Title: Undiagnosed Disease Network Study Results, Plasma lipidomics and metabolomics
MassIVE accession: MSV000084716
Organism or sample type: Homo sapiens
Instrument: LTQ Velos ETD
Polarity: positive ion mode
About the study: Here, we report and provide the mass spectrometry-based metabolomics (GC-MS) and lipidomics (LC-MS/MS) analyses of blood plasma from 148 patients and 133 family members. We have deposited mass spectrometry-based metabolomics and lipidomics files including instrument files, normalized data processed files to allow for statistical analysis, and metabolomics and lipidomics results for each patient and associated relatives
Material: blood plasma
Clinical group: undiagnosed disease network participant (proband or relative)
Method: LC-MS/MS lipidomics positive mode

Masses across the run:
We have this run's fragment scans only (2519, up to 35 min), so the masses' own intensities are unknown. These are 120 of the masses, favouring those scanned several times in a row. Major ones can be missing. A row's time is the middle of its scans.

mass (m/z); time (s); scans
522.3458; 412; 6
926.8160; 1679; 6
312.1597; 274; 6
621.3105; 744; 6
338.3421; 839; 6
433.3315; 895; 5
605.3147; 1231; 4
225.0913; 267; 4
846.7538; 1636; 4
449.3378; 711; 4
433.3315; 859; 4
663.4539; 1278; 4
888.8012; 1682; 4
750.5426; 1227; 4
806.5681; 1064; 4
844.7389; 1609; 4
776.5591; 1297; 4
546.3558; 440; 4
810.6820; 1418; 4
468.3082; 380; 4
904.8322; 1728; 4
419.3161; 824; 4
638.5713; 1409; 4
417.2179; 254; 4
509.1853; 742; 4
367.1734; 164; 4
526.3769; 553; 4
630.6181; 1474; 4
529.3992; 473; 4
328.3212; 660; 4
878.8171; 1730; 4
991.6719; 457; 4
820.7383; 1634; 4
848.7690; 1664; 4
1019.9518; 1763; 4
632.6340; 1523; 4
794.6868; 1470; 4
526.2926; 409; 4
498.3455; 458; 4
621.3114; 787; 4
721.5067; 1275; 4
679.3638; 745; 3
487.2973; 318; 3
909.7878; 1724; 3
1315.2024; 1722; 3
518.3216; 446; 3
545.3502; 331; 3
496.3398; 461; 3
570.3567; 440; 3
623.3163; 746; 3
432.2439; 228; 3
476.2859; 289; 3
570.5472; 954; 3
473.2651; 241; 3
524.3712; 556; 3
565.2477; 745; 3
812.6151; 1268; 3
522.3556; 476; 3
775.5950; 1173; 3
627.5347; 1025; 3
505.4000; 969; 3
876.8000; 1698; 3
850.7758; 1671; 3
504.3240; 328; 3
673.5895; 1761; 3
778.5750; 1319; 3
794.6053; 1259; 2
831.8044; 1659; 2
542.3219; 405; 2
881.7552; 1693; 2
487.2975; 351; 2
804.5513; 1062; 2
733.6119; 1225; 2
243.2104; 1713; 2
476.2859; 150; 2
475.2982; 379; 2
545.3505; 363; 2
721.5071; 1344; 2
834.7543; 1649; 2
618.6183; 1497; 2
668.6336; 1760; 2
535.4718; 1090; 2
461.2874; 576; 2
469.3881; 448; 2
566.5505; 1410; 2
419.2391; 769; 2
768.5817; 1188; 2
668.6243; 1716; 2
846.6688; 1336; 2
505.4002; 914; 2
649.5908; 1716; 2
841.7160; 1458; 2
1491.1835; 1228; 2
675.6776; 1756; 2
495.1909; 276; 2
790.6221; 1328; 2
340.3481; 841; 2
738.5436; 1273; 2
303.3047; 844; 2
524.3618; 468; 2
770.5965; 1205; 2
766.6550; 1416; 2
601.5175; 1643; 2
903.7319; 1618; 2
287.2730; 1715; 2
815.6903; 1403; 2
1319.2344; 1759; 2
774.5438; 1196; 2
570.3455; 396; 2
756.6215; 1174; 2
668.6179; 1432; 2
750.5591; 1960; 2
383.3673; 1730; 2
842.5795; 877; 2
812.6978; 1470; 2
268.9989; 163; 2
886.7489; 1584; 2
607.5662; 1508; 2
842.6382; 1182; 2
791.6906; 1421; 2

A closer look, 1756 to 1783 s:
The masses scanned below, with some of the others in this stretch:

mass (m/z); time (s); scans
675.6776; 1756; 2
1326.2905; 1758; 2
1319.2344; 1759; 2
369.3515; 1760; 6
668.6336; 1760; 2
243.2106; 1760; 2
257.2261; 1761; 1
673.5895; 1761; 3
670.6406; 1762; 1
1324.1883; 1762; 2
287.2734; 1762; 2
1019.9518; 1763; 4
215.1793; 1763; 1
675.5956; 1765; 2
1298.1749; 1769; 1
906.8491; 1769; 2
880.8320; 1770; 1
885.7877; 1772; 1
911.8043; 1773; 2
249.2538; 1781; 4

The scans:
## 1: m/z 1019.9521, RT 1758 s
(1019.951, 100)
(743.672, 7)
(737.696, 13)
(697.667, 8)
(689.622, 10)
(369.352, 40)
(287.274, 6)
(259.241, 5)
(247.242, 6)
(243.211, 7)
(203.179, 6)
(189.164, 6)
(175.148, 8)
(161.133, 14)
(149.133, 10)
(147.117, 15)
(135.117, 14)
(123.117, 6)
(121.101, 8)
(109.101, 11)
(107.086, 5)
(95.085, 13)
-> C72H123O2+; most likely C72H122O2 as [M+H]+. No structure assigned. This scan alone may not settle the call.
Peaks:
  m/z 95.085 C7H11+
  m/z 107.086 C8H11+
  m/z 109.101 C8H13+
  m/z 121.101 C9H13+
  m/z 123.117 C9H15+
  m/z 135.117 C10H15+
  m/z 147.117 C11H15+
  m/z 149.133 C11H17+
  m/z 161.133 C12H17+
  m/z 175.148 C13H19+
  m/z 189.164 C14H21+
  m/z 203.179 C15H23+
  m/z 243.211 C18H27+
  m/z 247.242 C18H31+
  m/z 259.241 C19H31+
  m/z 287.274 C21H35+
  m/z 369.352 C27H45+
  m/z 689.622 C48H81O2+
  m/z 697.667 C51H85+
  m/z 737.696 C54H89+
  m/z 743.672 C52H87O2+
  m/z 1019.951 C72H123O2+ precursor
Structure candidates for C72H122O2 [M+H]+, most likely first:
  CC(C)CCCC(C)C1CCC2C3CC=C4CC(CCCCCCCCC=CCCCCCCCC(=O)OC5CCC6(C)C(=CCC7C6CCC6(C)C(C(C)CCCC(C)C)CCC76)C5)CCC4(C)C3CCC12C (25%)
  something else (75%)

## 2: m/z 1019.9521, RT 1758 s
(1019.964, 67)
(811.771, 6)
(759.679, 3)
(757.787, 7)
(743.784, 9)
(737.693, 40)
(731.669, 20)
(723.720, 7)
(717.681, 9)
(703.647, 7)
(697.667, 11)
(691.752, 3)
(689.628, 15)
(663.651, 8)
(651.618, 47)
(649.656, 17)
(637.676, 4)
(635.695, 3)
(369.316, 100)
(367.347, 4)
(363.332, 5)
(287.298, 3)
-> C72H123O2+; most likely C72H122O2 as [M+H]+. No structure assigned. This scan alone may not settle the call.
Peaks:
  m/z 369.316 C26H41O+
  m/z 697.667 C51H85+
  m/z 731.669 C51H87O2+
  m/z 811.771 C58H99O+
  m/z 1019.964 C72H123O2+ precursor
Structure candidates for C72H122O2 [M+H]+, most likely first:
  CC(C)CCCC(C)C1CCC2C3CC=C4CC(CCCCCCCCC=CCCCCCCCC(=O)OC5CCC6(C)C(=CCC7C6CCC6(C)C(C(C)CCCC(C)C)CCC76)C5)CCC4(C)C3CCC12C (25%)
  something else (75%)

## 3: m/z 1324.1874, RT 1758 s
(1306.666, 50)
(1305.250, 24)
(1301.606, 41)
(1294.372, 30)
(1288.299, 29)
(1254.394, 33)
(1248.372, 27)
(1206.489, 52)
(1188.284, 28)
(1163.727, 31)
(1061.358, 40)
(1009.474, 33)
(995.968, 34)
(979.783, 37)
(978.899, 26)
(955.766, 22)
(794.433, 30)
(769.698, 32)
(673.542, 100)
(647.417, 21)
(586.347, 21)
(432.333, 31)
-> Tentative composition C90H156NaO4+. Another ion of the same compound would help confirm this.

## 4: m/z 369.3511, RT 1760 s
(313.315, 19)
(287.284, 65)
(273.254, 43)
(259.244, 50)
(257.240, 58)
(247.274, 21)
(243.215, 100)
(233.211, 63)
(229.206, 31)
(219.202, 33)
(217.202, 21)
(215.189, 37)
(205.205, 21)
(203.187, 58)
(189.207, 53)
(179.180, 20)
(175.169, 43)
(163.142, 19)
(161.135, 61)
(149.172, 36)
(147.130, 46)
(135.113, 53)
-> Tentative composition C27H45+. This scan alone may not settle the call. Some main peaks are unassigned, so the spectrum may be mixed.

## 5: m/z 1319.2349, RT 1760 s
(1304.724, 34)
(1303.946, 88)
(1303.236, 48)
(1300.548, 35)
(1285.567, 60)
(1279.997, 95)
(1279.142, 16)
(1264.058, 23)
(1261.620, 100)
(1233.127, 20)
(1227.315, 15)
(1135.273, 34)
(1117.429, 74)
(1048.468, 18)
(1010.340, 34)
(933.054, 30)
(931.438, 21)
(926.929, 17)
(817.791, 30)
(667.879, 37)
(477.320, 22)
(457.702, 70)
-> Composition C90H160NO4+; not identified further. Another ion of the same compound would help confirm this. Some main peaks are unassigned, so the spectrum may be mixed.

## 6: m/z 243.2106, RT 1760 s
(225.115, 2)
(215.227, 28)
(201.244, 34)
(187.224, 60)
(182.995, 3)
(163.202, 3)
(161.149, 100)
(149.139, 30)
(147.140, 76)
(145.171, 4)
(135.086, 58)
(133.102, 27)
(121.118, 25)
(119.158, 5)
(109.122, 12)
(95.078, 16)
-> Composition C18H27+; not identified further. This scan alone may not settle the call. Some main peaks are unassigned, so the spectrum may be mixed.

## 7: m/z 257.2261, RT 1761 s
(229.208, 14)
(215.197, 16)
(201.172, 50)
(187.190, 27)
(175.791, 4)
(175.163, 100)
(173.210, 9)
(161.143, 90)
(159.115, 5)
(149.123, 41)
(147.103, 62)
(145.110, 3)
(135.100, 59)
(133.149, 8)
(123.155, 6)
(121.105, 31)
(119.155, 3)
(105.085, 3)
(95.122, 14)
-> Composition C19H29+; not identified further. This scan alone may not settle the call. Some main peaks are unassigned, so the spectrum may be mixed.

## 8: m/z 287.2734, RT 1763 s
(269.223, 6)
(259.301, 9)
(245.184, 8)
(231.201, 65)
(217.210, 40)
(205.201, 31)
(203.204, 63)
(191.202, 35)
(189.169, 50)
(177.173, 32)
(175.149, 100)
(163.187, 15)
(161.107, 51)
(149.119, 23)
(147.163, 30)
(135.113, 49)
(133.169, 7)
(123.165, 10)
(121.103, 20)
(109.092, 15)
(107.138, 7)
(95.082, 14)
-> Composition C21H35+; not identified further. This scan alone may not settle the call. Some main peaks are unassigned, so the spectrum may be mixed.

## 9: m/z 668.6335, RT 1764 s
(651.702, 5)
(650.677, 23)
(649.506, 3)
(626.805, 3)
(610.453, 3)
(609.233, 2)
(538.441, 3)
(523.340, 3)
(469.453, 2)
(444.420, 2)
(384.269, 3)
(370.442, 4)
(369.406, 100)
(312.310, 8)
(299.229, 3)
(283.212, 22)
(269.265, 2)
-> Tentative composition C45H82NO2+. This scan alone may not settle the call.

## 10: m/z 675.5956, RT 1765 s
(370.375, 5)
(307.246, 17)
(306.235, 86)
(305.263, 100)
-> Composition C45H78NaO2+; not identified further. What was isolated is the M+2 isotope of that ion.

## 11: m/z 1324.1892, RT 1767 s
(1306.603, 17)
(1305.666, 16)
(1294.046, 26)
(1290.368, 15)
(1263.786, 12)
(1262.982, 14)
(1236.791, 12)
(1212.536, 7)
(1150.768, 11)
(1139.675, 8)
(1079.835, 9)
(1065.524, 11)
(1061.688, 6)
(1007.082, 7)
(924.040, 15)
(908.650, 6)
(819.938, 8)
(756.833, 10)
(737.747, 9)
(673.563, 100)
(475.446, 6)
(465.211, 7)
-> Tentative composition C90H156NaO4+. Another ion of the same compound would help confirm this. Some main peaks are unassigned, so the spectrum may be mixed.

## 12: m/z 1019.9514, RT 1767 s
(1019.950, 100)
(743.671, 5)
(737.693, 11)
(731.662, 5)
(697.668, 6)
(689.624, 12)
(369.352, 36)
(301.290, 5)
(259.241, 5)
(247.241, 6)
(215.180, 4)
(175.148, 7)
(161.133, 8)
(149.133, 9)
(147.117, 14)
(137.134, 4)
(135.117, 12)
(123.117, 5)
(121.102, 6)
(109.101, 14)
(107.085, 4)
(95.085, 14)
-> C72H123O2+; most likely C72H122O2 as [M+H]+. No structure assigned. This scan alone may not settle the call.
Peaks:
  m/z 95.085 C7H11+
  m/z 107.085 C8H11+
  m/z 109.101 C8H13+
  m/z 121.102 C9H13+
  m/z 123.117 C9H15+
  m/z 135.117 C10H15+
  m/z 147.117 C11H15+
  m/z 149.133 C11H17+
  m/z 161.133 C12H17+
  m/z 175.148 C13H19+
  m/z 215.180 C16H23+
  m/z 247.241 C18H31+
  m/z 259.241 C19H31+
  m/z 301.290 C22H37+
  m/z 369.352 C27H45+
  m/z 689.624 C48H81O2+
  m/z 697.668 C51H85+
  m/z 743.671 C52H87O2+
  m/z 1019.950 C72H123O2+ precursor
Structure candidates for C72H122O2 [M+H]+, most likely first:
  CC(C)CCCC(C)C1CCC2C3CC=C4CC(CCCCCCCCC=CCCCCCCCC(=O)OC5CCC6(C)C(=CCC7C6CCC6(C)C(C(C)CCCC(C)C)CCC76)C5)CCC4(C)C3CCC12C (25%)
  something else (75%)

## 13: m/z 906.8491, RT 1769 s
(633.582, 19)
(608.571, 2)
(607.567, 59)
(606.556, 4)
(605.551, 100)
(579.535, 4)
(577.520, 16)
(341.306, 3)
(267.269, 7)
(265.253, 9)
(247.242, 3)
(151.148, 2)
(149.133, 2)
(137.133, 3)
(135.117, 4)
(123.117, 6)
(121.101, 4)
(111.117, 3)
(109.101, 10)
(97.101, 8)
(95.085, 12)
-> Lipid: TG 54:1 (C57H108O6, [M+NH4]+).
Peaks:
  m/z 95.085 C7H11+
  m/z 97.101 C7H13+
  m/z 109.101 C8H13+
  m/z 123.117 C9H15+
  m/z 135.117 C10H15+
  m/z 265.253 C18H33O+
  m/z 267.269 C18H35O+
  m/z 577.520 C37H69O4+
  m/z 605.551 C39H73O4+
  m/z 607.567 C39H75O4+
  m/z 633.582 C41H77O4+

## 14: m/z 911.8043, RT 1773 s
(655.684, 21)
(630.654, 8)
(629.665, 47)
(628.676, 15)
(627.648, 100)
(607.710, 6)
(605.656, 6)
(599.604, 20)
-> Comes out with scan 13, and the two masses fit one molecule, C57H108O6, as [M+NH4]+ there and [M+Na]+ here. From this scan alone: Tentative composition C59H107O6+. This scan alone may not settle the call.

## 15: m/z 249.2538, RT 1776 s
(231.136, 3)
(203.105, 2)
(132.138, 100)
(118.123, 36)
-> Low-mass fragments fit 132.138 C7H18NO+, 118.123 C6H16NO+. Formula: undetermined. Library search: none.

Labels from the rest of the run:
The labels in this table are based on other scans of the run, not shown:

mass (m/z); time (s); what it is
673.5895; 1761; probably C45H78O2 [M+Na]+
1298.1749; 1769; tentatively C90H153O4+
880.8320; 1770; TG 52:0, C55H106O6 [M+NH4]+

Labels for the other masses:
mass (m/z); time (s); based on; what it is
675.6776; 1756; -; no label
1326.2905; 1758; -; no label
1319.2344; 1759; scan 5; probably C90H160NO4+ (the spectrum may be mixed)
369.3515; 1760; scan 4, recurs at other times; tentatively C27H45+ (the spectrum may be mixed) (perhaps background, or a peak's tail)
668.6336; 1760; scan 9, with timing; probably [M+NH4]+ of the molecule that gives 673.5895 (C45H78O2)
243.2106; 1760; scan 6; probably C18H27+ (the spectrum may be mixed)
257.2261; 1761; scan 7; probably C19H29+ (the spectrum may be mixed)
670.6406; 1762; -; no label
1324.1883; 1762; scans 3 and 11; tentatively C90H156NaO4+
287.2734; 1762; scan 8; probably C21H35+ (the spectrum may be mixed)
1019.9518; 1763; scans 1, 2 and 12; probably C72H122O2 [M+H]+
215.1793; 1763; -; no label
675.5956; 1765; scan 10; perhaps an isotope peak of C45H78NaO2+
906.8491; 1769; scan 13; TG 54:1, C57H108O6 [M+NH4]+
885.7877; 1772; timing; probably [M+Na]+ of the molecule that gives 880.8320 (TG 52:0)
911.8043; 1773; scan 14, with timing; tentatively C59H107O6+, though it may just be [M+Na]+ of the molecule that gives 906.8491 (TG 54:1)
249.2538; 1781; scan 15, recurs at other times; no label (perhaps background, or a peak's tail)

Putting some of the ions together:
- At 1761 s, 2 masses probably come from one molecule, C45H78O2: 673.5895 [M+Na]+ and 668.6336 [M+NH4]+.
- At 1770 s, 2 masses probably come from one molecule, TG 52:0 (C55H106O6): 880.8320 [M+NH4]+ and 885.7877 [M+Na]+.